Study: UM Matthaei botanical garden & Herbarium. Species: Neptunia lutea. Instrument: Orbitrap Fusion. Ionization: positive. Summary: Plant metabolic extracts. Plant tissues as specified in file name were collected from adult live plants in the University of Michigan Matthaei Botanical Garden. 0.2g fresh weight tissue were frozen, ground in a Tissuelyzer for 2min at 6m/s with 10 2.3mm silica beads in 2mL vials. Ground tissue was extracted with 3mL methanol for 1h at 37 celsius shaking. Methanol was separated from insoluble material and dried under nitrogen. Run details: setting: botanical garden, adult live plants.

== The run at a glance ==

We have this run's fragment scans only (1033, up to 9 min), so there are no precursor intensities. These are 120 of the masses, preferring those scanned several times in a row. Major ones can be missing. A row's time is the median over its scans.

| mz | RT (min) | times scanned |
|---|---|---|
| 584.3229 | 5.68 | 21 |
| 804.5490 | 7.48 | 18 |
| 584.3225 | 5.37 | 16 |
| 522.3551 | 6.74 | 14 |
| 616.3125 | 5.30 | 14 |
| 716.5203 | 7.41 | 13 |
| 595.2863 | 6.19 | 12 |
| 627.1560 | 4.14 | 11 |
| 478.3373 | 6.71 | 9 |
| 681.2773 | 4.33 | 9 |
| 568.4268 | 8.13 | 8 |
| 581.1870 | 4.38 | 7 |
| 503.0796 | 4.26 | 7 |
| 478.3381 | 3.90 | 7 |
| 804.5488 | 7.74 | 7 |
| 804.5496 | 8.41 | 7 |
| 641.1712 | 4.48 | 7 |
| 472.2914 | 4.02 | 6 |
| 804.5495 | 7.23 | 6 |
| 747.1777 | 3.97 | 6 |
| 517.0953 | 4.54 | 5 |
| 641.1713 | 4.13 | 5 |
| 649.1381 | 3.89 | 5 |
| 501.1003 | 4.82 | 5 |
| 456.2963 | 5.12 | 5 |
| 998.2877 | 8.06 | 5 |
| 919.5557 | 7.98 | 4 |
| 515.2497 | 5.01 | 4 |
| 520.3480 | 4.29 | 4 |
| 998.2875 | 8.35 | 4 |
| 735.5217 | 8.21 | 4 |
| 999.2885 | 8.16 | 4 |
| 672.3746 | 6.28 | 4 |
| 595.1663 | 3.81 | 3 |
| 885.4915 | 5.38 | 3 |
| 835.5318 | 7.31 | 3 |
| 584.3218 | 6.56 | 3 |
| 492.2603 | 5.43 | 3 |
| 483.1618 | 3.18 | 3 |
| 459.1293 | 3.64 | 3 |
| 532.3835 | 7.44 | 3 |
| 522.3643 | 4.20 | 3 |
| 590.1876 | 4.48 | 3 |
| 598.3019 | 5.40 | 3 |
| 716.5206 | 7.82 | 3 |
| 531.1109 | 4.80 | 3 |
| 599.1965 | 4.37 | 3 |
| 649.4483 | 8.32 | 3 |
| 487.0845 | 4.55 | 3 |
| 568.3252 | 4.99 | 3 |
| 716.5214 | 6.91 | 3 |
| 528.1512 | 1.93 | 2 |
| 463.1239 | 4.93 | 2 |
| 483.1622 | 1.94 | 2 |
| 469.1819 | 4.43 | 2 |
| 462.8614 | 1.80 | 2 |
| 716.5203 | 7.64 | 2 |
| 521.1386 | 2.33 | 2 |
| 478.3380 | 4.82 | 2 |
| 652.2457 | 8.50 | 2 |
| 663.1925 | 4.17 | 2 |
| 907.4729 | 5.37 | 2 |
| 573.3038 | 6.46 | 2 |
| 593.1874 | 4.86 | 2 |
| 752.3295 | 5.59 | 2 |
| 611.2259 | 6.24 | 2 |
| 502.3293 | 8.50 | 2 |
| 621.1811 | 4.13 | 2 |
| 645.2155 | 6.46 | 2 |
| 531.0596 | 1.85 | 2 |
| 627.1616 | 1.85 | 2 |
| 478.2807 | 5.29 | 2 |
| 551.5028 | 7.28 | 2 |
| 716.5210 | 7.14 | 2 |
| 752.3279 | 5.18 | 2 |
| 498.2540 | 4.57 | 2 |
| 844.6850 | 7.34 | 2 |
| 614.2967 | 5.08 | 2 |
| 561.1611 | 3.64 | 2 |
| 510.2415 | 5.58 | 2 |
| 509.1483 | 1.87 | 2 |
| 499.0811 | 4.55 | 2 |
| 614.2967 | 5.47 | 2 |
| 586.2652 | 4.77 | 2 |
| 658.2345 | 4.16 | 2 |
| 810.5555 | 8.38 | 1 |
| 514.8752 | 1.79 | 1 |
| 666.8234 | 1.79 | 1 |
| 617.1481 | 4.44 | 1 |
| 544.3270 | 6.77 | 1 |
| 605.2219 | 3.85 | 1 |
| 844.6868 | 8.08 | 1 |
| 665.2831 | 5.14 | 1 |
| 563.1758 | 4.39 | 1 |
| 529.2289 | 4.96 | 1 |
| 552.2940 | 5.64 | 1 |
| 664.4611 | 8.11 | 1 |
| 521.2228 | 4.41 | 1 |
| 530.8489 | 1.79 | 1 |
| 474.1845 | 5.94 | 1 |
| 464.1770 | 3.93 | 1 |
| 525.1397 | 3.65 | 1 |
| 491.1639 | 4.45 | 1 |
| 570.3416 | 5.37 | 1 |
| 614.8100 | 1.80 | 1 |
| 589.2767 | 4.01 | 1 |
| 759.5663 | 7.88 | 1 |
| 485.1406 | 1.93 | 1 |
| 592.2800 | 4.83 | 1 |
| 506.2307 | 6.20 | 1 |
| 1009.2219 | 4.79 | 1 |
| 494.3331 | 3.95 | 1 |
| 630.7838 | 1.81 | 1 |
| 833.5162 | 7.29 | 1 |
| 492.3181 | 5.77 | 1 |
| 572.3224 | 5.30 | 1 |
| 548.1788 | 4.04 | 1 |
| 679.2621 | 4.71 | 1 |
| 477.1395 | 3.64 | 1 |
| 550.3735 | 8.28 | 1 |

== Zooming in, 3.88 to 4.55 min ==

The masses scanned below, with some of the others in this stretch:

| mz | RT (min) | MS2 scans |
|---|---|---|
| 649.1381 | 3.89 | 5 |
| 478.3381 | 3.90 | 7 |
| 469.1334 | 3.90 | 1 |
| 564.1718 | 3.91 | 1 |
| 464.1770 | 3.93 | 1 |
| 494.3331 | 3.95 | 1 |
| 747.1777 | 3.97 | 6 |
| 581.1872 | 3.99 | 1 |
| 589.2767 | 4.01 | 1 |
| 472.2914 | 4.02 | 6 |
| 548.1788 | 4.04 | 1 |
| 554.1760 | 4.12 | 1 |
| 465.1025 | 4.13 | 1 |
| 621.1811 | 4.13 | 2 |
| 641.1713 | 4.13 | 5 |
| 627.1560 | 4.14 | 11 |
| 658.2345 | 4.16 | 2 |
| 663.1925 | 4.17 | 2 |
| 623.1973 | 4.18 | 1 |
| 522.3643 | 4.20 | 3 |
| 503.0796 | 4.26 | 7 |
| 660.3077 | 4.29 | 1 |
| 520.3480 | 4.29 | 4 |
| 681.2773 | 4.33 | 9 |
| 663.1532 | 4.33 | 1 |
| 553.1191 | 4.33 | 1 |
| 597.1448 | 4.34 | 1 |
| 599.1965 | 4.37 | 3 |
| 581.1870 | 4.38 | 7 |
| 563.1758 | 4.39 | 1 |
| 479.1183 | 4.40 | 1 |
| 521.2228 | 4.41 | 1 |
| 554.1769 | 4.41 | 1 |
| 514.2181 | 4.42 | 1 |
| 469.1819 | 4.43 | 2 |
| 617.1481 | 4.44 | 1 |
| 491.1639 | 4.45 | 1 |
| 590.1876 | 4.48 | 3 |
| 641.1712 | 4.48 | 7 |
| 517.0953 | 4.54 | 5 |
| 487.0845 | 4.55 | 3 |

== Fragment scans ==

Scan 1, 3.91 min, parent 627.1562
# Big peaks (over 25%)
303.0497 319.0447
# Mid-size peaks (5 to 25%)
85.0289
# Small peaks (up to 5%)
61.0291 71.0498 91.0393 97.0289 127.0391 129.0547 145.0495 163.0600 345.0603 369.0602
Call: The ion is C27H31O17+. Likely class: Flavonoids.
Assigned peaks: 319.0447 = C15H11O8+; 303.0497 = C15H11O7+; 145.0495 = C6H9O4+; 85.0289 = C4H5O2+

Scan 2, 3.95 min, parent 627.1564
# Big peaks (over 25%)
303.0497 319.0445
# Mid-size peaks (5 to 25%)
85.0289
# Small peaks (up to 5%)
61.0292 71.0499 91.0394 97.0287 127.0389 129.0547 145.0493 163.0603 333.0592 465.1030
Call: The ion is C27H31O17+.
Assigned peaks: 319.0445 = C15H11O8+; 303.0497 = C15H11O7+; 85.0289 = C4H5O2+

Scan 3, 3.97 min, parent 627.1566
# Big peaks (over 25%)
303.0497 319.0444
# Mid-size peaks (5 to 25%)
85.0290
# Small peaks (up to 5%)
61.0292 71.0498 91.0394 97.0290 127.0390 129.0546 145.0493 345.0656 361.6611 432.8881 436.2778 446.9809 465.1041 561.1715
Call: The ion is C27H31O17+. Likely class: Flavonoids.
Assigned peaks: 319.0444 = C15H11O8+; 303.0497 = C15H11O7+; 145.0493 = C6H9O4+; 91.0394 = C3H7O3+; 85.0290 = C4H5O2+

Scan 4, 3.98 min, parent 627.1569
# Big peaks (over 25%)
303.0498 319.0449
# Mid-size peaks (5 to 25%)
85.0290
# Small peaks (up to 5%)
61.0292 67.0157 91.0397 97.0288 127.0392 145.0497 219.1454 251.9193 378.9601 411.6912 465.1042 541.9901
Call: The ion is C27H31O17+. Likely class: Flavonoids.
Assigned peaks: 319.0449 = C15H11O8+; 303.0498 = C15H11O7+; 145.0497 = C6H9O4+; 85.0290 = C4H5O2+

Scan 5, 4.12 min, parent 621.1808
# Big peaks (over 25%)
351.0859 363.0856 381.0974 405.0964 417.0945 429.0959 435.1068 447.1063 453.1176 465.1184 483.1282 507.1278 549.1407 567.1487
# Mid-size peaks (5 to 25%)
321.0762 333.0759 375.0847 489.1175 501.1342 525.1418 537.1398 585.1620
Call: C29H33O15+; most likely C29H32O15 as [M+H]+. No structure assigned.
Assigned peaks: 585.1620 = C29H29O13+ (loss of 2 H2O); 567.1487 = C29H27O12+ (loss of 3 H2O); 549.1407 = C29H25O11+; 537.1398 = C28H25O11+; 525.1418 = C27H25O11+; 507.1278 = C27H23O10+; 489.1175 = C27H21O9+; 483.1282 = C25H23O10+; 453.1176 = C24H21O9+; 381.0974 = C21H17O7+; 363.0856 = C21H15O6+; 351.0859 = C20H15O6+; 333.0759 = C20H13O5+; 321.0762 = C19H13O5+

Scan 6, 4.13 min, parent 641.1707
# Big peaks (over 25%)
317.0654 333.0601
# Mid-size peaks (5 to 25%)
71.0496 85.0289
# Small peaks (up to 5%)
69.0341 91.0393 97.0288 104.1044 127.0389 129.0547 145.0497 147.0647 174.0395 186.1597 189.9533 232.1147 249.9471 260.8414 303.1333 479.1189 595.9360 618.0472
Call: [M+H]+ of C28H32O17; probably RH-Mpap, COc1cc(O)c2c(=O)c(OC3OC(CO)C(O)C(O)C3OC3OC(CO)C(O)C(O)C3O)c(-c3ccc(O)c(O)c3)oc2c1 or a near isomer. Likely class: Flavonoids.
Assigned peaks: 333.0601 = C16H13O8+; 317.0654 = C16H13O7+; 85.0289 = C4H5O2+; 71.0496 = C4H7O+

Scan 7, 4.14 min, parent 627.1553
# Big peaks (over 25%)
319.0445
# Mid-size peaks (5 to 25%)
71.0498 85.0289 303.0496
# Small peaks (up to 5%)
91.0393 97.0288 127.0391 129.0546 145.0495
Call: The ion is C27H31O17+.
Assigned peaks: 319.0445 = C15H11O8+; 303.0496 = C15H11O7+; 129.0546 = C6H9O3+; 85.0289 = C4H5O2+; 71.0498 = C4H7O+

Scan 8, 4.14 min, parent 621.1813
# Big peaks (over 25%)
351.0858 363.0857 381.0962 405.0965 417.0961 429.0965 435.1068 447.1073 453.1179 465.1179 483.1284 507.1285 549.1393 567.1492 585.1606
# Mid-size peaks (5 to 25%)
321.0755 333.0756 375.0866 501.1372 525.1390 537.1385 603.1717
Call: C29H33O15+; most likely C29H32O15 as [M+H]+. No structure assigned.
Assigned peaks: 603.1717 = C29H31O14+ (loss of H2O); 585.1606 = C29H29O13+ (loss of 2 H2O); 567.1492 = C29H27O12+ (loss of 3 H2O); 549.1393 = C29H25O11+; 537.1385 = C28H25O11+; 525.1390 = C27H25O11+; 507.1285 = C27H23O10+; 501.1372 = C25H25O11+; 483.1284 = C25H23O10+; 453.1179 = C24H21O9+; 381.0962 = C21H17O7+; 363.0857 = C21H15O6+; 351.0858 = C20H15O6+; 333.0756 = C20H13O5+; 321.0755 = C19H13O5+

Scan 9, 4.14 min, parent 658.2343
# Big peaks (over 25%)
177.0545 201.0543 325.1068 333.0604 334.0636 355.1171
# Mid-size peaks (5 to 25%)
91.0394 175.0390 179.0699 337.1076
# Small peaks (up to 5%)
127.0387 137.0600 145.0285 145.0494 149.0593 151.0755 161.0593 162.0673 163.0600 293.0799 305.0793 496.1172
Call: Tentative composition C29H40NO16+. Likely class: Lignan glycosides.
Assigned peaks: 355.1171 = C20H19O6+; 337.1076 = C20H17O5+; 334.0636 = C8H16NO13+; 333.0604 = C16H13O8+; 325.1068 = C19H17O5+; 201.0543 = C12H9O3+; 179.0699 = C10H11O3+; 177.0545 = C10H9O3+; 175.0390 = C10H7O3+; 161.0593 = C10H9O2+; 149.0593 = C9H9O2+; 137.0600 = C8H9O2+; 91.0394 = C3H7O3+

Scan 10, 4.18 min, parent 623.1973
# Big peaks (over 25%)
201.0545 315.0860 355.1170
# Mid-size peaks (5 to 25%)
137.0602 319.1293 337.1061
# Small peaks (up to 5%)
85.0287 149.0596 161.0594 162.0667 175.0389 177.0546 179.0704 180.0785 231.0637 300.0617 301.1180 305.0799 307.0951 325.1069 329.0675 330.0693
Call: C29H35O15+; most likely C29H34O15 as [M+H]+. No structure assigned.
Candidates for C29H34O15 [M+H]+, with the chance of each: 0.11 Pectolinarin, COc1ccc(-c2cc(=O)c3c(O)c(OC)c(OC4OC(COC5OC(C)C(O)C(O)C5O)C(O)C(O)C4O)cc3o2)cc1; 0.05 COc1ccc(-c2cc(=O)c3c(O)c(OC)c(OC4OC(CO)C(O)C(O)C4OC4OC(C)C(O)C(O)C4O)cc3o2)cc1; 0.03 COc1ccc(-c2cc(=O)c3c(O)c(OC4OC(CO)C(O)C(O)C4OC4OC(C)C(O)C(O)C4O)c(OC)cc3o2)cc1; 0.81 not listed
Assigned peaks: 355.1170 = C20H19O6+; 337.1061 = C20H17O5+; 315.0860 = C17H15O6+; 201.0545 = C12H9O3+; 137.0602 = C8H9O2+

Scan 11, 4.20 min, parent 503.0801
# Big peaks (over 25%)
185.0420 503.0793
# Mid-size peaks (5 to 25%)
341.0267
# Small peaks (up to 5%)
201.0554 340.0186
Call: Tentatively Myricetin-3-O-galactoside, O=c1c(OC2OC(CO)C(O)C(O)C2O)c(-c2cc(O)c(O)c(O)c2)oc2cc(O)cc(O)c12 or a related isomer (C21H20O13, [M+Na]+). Likely class: Flavonoids.
Assigned peaks: 503.0793 = C21H20NaO13+ precursor; 341.0267 = C15H10NaO8+; 340.0186 = C15H9NaO8+•; 185.0420 = C6H10NaO5+

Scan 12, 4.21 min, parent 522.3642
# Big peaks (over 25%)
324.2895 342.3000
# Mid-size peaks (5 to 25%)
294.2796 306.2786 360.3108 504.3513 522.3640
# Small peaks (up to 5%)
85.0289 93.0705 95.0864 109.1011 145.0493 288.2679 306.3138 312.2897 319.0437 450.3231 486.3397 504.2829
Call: C26H52NO9+; most likely C26H51NO9 as [M+H]+. No structure assigned.
Assigned peaks: 522.3640 = C26H52NO9+ precursor; 504.3513 = C26H50NO8+ (loss of H2O); 360.3108 = C20H42NO4+; 342.3000 = C20H40NO3+; 324.2895 = C20H38NO2+; 294.2796 = C19H36NO+

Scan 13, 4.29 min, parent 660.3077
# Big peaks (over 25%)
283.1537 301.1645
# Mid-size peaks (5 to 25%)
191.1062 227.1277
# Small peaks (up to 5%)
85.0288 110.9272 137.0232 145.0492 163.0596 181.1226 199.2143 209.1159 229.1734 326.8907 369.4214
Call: C27H50NO17+; most likely C27H46O17 as [M+NH4]+. No structure assigned.
Assigned peaks: 301.1645 = C15H25O6+; 283.1537 = C15H23O5+; 227.1277 = C12H19O4+; 191.1062 = C12H15O2+

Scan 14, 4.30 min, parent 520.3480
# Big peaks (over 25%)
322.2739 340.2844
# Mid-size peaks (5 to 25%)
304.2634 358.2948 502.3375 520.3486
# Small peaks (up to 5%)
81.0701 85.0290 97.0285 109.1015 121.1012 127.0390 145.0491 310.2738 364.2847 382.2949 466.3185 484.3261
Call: C26H50NO9+; most likely C26H49NO9 as [M+H]+. No structure assigned.
Assigned peaks: 520.3486 = C26H50NO9+ precursor; 502.3375 = C26H48NO8+ (loss of H2O); 382.2949 = C22H40NO4+; 358.2948 = C20H40NO4+; 340.2844 = C20H38NO3+; 322.2739 = C20H36NO2+; 85.0290 = C4H5O2+

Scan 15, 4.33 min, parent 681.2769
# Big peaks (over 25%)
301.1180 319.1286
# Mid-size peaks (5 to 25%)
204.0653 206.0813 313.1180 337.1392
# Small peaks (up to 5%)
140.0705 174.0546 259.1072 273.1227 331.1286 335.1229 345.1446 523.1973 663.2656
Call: Candidate ion formulas, none certain: C34H41N4O11+ 0.17.

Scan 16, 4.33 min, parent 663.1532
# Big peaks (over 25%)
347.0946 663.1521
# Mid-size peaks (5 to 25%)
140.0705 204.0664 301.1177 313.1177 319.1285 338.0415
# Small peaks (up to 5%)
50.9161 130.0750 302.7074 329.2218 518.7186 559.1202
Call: Tentative composition C28H32NaO17+. Another ion of the same compound would help confirm this.
Assigned peaks: 663.1521 = C28H32NaO17+ precursor; 347.0946 = C12H20NaO10+

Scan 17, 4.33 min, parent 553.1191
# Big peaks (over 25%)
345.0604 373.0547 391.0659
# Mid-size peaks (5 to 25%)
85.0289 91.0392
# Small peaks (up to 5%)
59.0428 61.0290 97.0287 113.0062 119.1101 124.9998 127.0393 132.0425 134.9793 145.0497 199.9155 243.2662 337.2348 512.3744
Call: Tentative composition C24H25O15+.
Assigned peaks: 391.0659 = C18H15O10+; 373.0547 = C18H13O9+; 345.0604 = C17H13O8+; 145.0497 = C6H9O4+; 91.0392 = C3H7O3+; 85.0289 = C4H5O2+

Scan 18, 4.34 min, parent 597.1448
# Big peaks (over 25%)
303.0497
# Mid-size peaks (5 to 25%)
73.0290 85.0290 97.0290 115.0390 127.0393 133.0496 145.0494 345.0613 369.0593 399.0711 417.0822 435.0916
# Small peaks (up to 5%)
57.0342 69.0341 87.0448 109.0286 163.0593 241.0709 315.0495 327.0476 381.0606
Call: The ion is C26H29O16+. Likely class: Flavonoids.
Assigned peaks: 435.0916 = C20H19O11+; 417.0822 = C20H17O10+; 399.0711 = C20H15O9+; 369.0593 = C19H13O8+; 345.0613 = C17H13O8+; 303.0497 = C15H11O7+; 145.0494 = C6H9O4+; 133.0496 = C5H9O4+; 127.0393 = C6H7O3+; 115.0390 = C5H7O3+; 97.0290 = C5H5O2+; 85.0290 = C4H5O2+; 73.0290 = C3H5O2+; 69.0341 = C4H5O+

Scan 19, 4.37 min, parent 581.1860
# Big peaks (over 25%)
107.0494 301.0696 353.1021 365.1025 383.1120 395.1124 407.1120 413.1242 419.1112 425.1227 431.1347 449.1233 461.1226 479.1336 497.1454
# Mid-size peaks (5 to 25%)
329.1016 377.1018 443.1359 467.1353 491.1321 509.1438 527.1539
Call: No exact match. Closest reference: 1-[2,4,6-Trihydroxy-3,5-bis(beta-D-glucopyranosyl)phenyl]-3-phenyl-1-propanone, O=C(CCc1ccccc1)c1c(O)c(C2OC(CO)C(O)C(O)C2O)c(O)c(C2OC(CO)C(O)C(O)C2O)c1O ([M+H-H2O]+ 565.1916), shifted by +15.9949 (+O). That gives C27H33O14+. Probably an extra oxygen (hydroxylated or oxidized form); the site is not known. The link is tentative.
Assigned peaks: 527.1539 = C27H27O11+ (loss of 3 H2O); 509.1438 = C27H25O10+; 497.1454 = C26H25O10+; 491.1321 = C27H23O9+; 479.1336 = C26H23O9+; 467.1353 = C25H23O9+; 449.1233 = C25H21O8+; 443.1359 = C23H23O9+; 431.1347 = C22H23O9+; 419.1112 = C24H19O7+; 413.1242 = C22H21O8+; 383.1120 = C21H19O7+; 353.1021 = C20H17O6+; 329.1016 = C18H17O6+; 107.0494 = C7H7O+

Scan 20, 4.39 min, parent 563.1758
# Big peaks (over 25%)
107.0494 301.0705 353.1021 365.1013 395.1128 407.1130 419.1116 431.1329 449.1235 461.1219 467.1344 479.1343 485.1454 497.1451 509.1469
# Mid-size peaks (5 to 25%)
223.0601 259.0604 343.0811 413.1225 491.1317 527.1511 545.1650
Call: The ion is C27H31O13+.
Assigned peaks: 545.1650 = C27H29O12+ (loss of H2O); 509.1469 = C27H25O10+ (loss of 3 H2O); 497.1451 = C26H25O10+; 491.1317 = C27H23O9+; 485.1454 = C25H25O10+ (loss of C2H6O3); 479.1343 = C26H23O9+; 467.1344 = C25H23O9+; 461.1219 = C26H21O8+; 449.1235 = C25H21O8+; 431.1329 = C22H23O9+; 419.1116 = C24H19O7+; 413.1225 = C22H21O8+; 395.1128 = C22H19O7+; 365.1013 = C21H17O6+; 353.1021 = C20H17O6+; 343.0811 = C18H15O7+; 301.0705 = C16H13O6+; 259.0604 = C14H11O5+; 223.0601 = C11H11O5+; 107.0494 = C7H7O+

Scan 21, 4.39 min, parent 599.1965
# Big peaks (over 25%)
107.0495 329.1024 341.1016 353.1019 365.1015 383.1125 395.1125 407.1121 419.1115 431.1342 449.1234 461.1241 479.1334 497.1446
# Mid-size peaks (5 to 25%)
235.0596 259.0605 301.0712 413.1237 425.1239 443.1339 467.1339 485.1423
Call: Tentatively Phloretin + C-Hex, C-Hex, O=C(CCc1ccc(O)cc1)c1c(O)c(C2OC(CO)C(O)C(O)C2O)c(O)c(C2OC(CO)C(O)C(O)C2O)c1O (C27H34O15, [M+H]+). Likely class: Linear 1,3-diarylpropanoids.
Candidates for C27H34O15 [M+H]+, with the chance of each: 0.52 Phloretin + C-Hex, C-Hex, O=C(CCc1ccc(O)cc1)c1c(O)c(C2OC(CO)C(O)C(O)C2O)c(O)c(C2OC(CO)C(O)C(O)C2O)c1O; 0.03 O=C(CCc1cc(C2OC(CO)C(O)C(O)C2O)c(O)c(C2OC(CO)C(O)C(O)C2O)c1)c1c(O)cc(O)cc1O; 0.45 not listed
Assigned peaks: 497.1446 = C26H25O10+; 485.1423 = C25H25O10+; 479.1334 = C26H23O9+; 467.1339 = C25H23O9+; 449.1234 = C25H21O8+; 431.1342 = C22H23O9+; 419.1115 = C24H19O7+; 341.1016 = C19H17O6+; 329.1024 = C18H17O6+; 301.0712 = C16H13O6+; 259.0605 = C14H11O5+; 235.0596 = C12H11O5+; 107.0495 = C7H7O+

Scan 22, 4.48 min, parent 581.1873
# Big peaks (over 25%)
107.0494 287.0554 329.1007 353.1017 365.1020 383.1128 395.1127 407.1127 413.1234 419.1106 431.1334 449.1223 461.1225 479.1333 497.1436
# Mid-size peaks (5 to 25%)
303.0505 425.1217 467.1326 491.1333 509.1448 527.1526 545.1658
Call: Comes out with scan 21, and the two masses fit one molecule, C27H34O15, as [M+H]+ there and [M+H-H2O]+ here. So this ion is probably C27H33O14+.
Assigned peaks: 545.1658 = C27H29O12+ (loss of 2 H2O); 527.1526 = C27H27O11+ (loss of 3 H2O); 509.1448 = C27H25O10+; 497.1436 = C26H25O10+; 491.1333 = C27H23O9+; 479.1333 = C26H23O9+; 467.1326 = C25H23O9+; 449.1223 = C25H21O8+; 431.1334 = C22H23O9+; 413.1234 = C22H21O8+; 383.1128 = C21H19O7+; 353.1017 = C20H17O6+; 329.1007 = C18H17O6+; 287.0554 = C15H11O6+; 107.0494 = C7H7O+

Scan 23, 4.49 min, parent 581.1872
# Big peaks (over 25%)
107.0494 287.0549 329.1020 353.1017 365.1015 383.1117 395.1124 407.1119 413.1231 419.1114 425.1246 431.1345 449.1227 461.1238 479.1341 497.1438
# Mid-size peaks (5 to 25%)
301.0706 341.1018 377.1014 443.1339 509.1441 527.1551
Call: Comes out with scan 21, and together they fit one molecule, C27H34O15, as [M+H]+ there and [M+H-H2O]+ here. That would make the ion C27H33O14+.
Assigned peaks: 527.1551 = C27H27O11+ (loss of 3 H2O); 509.1441 = C27H25O10+; 497.1438 = C26H25O10+; 479.1341 = C26H23O9+; 449.1227 = C25H21O8+; 443.1339 = C23H23O9+; 431.1345 = C22H23O9+; 419.1114 = C24H19O7+; 383.1117 = C21H19O7+; 353.1017 = C20H17O6+; 341.1018 = C19H17O6+; 329.1020 = C18H17O6+; 287.0549 = C15H11O6+; 107.0494 = C7H7O+

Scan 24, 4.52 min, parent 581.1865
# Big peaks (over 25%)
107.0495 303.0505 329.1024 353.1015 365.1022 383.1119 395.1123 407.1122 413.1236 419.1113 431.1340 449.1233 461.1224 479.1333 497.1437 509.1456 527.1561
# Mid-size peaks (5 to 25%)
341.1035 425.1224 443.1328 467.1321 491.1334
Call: Appears at about the same time as scan 21, and together they fit one molecule, C27H34O15, as [M+H]+ there and [M+H-H2O]+ here. That would make the ion C27H33O14+.
Assigned peaks: 527.1561 = C27H27O11+ (loss of 3 H2O); 509.1456 = C27H25O10+; 497.1437 = C26H25O10+; 491.1334 = C27H23O9+; 479.1333 = C26H23O9+; 467.1321 = C25H23O9+; 449.1233 = C25H21O8+; 443.1328 = C23H23O9+; 431.1340 = C22H23O9+; 419.1113 = C24H19O7+; 413.1236 = C22H21O8+; 383.1119 = C21H19O7+; 353.1015 = C20H17O6+; 341.1035 = C19H17O6+; 329.1024 = C18H17O6+; 107.0495 = C7H7O+

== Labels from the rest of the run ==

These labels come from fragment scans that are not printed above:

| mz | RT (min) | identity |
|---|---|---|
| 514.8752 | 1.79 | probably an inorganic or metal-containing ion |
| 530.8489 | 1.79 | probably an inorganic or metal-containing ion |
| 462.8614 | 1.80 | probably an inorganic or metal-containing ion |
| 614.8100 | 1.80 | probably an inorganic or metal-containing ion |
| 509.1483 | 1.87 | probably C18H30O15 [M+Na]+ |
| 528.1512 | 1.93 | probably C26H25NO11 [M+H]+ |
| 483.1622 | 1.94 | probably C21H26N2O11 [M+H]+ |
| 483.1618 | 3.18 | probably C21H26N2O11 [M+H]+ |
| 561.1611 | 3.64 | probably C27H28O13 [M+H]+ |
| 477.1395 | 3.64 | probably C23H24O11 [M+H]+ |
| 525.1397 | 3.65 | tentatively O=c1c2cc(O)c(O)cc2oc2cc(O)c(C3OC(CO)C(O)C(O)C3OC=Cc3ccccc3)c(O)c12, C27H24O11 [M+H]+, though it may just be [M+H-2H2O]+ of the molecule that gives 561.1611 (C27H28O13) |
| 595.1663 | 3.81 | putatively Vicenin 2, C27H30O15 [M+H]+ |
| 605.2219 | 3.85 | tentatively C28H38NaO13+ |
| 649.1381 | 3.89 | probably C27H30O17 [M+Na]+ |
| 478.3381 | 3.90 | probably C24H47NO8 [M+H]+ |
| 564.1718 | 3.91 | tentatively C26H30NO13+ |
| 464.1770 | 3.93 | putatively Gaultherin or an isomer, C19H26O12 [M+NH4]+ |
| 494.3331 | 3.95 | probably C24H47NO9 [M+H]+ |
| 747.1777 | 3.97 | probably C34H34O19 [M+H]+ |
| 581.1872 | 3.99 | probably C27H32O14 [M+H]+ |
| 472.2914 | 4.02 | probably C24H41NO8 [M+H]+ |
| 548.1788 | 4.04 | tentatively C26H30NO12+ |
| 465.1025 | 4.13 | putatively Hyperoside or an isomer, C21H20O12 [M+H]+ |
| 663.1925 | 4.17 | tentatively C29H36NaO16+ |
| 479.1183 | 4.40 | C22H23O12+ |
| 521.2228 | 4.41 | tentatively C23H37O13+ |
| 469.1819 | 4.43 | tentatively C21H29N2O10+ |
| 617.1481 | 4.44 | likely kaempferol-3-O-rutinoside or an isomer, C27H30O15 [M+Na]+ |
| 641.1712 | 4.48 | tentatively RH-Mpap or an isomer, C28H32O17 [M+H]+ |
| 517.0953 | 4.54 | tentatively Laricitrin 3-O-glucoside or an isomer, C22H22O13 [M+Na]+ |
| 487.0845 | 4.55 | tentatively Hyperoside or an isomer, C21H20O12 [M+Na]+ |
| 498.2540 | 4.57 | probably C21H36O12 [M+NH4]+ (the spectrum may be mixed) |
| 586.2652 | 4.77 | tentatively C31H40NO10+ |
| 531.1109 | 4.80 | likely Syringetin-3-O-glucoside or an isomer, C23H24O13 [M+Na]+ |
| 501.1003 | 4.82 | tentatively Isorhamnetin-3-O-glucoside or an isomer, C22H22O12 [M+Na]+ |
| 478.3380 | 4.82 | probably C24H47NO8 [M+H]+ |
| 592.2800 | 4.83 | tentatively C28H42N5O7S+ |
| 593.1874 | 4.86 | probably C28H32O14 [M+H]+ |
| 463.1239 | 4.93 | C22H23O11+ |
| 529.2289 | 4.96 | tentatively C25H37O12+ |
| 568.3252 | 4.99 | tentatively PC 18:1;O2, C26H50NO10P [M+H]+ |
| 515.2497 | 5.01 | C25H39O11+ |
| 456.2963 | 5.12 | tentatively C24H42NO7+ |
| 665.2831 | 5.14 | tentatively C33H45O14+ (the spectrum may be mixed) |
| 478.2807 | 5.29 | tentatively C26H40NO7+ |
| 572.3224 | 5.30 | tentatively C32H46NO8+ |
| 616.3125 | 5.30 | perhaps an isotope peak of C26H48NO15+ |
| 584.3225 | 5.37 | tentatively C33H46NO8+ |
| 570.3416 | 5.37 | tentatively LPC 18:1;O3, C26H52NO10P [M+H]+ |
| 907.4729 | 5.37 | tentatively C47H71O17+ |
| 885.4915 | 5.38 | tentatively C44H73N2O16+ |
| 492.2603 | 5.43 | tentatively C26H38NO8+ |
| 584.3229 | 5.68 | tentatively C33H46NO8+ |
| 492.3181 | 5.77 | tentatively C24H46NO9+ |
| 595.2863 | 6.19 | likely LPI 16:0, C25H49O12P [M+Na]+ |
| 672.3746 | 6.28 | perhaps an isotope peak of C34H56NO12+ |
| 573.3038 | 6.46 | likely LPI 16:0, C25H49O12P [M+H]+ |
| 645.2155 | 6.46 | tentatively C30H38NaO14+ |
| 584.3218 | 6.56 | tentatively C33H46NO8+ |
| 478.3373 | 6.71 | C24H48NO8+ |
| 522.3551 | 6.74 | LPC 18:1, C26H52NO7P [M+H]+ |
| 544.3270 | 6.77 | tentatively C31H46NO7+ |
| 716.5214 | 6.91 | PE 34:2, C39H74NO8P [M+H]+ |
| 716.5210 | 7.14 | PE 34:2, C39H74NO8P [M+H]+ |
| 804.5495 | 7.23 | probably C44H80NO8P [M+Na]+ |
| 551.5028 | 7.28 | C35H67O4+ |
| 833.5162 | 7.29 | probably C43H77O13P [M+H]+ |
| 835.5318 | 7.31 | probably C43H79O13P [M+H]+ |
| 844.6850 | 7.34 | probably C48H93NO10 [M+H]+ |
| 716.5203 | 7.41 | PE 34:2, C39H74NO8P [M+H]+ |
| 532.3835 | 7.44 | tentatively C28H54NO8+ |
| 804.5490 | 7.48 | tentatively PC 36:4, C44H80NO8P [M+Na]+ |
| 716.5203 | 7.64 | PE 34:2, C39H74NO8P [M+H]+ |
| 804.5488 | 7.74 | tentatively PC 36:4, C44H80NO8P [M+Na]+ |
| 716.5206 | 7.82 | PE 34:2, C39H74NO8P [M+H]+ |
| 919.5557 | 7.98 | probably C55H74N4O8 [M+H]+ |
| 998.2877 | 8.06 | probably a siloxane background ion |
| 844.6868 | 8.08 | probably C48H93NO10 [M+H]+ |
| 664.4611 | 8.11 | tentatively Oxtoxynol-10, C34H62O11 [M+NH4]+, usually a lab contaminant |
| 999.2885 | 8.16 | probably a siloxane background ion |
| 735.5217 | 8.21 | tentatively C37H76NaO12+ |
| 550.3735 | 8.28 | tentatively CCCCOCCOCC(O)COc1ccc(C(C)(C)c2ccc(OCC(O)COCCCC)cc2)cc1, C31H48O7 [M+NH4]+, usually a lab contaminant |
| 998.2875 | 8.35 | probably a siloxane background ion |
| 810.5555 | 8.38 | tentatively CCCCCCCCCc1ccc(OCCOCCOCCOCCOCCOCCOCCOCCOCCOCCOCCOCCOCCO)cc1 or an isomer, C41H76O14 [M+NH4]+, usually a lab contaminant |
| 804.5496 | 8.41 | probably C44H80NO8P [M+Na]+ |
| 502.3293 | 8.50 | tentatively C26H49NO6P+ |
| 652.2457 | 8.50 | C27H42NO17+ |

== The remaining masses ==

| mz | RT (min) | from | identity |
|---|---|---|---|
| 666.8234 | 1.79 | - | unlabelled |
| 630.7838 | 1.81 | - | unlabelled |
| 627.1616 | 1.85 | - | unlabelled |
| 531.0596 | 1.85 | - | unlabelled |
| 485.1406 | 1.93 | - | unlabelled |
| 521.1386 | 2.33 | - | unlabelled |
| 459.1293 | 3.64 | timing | probably [M+H-H2O]+ of the molecule that gives 477.1395 (C23H24O11) |
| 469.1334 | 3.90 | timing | probably [M+Na]+ of the molecule that gives 464.1770 (putatively Gaultherin or an isomer) |
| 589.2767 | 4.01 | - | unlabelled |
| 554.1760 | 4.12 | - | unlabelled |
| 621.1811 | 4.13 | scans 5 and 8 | probably C29H32O15 [M+H]+ |
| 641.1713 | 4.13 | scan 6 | likely RH-Mpap or an isomer, C28H32O17 [M+H]+ |
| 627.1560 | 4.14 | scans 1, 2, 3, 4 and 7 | C27H31O17+ |
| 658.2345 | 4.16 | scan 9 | tentatively C29H40NO16+ |
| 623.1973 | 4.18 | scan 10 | probably C29H34O15 [M+H]+ |
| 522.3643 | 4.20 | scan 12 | probably C26H51NO9 [M+H]+ |
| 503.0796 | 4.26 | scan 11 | tentatively Myricetin-3-O-galactoside or an isomer, C21H20O13 [M+Na]+ |
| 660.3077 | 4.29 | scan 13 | probably C27H46O17 [M+NH4]+ |
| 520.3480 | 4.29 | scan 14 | probably C26H49NO9 [M+H]+ |
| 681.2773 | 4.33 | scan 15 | unlabelled |
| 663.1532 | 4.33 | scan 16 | tentatively C28H32NaO17+ |
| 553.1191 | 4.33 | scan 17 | tentatively C24H25O15+ |
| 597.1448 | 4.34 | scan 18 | C26H29O16+ |
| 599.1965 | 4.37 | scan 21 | tentatively Phloretin + C-Hex, C-Hex, C27H34O15 [M+H]+ |
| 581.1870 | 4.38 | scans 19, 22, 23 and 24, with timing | probably [M+H-H2O]+ of the molecule that gives 599.1965 (tentatively Phloretin + C-Hex, C-Hex) |
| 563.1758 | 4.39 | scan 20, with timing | probably [M+H-2H2O]+ of the molecule that gives 599.1965 (tentatively Phloretin + C-Hex, C-Hex) |
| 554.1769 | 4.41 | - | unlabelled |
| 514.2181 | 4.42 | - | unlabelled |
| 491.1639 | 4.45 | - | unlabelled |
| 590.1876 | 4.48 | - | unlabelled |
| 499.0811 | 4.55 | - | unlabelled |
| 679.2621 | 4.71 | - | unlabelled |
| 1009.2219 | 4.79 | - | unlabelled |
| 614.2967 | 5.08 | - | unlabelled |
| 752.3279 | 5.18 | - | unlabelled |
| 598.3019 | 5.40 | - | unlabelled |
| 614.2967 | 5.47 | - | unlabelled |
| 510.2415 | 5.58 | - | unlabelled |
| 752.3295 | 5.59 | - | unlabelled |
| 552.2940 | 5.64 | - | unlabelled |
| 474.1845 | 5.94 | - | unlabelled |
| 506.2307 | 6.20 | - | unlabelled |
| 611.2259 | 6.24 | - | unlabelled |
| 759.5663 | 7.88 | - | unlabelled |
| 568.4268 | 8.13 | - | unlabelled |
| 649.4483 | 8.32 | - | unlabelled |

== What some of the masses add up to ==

- At 3.64 min, 2 masses probably come from one molecule, C23H24O11: 477.1395 [M+H]+ and 459.1293 [M+H-H2O]+.
- At 3.93 min, 2 masses probably come from one molecule, putatively Gaultherin or an isomer (C19H26O12): 464.1770 [M+NH4]+ and 469.1334 [M+Na]+.
- At 4.37 min, 3 masses probably come from one molecule, tentatively Phloretin + C-Hex, C-Hex (C27H34O15): 599.1965 [M+H]+, 581.1870 [M+H-H2O]+ and 563.1758 [M+H-2H2O]+.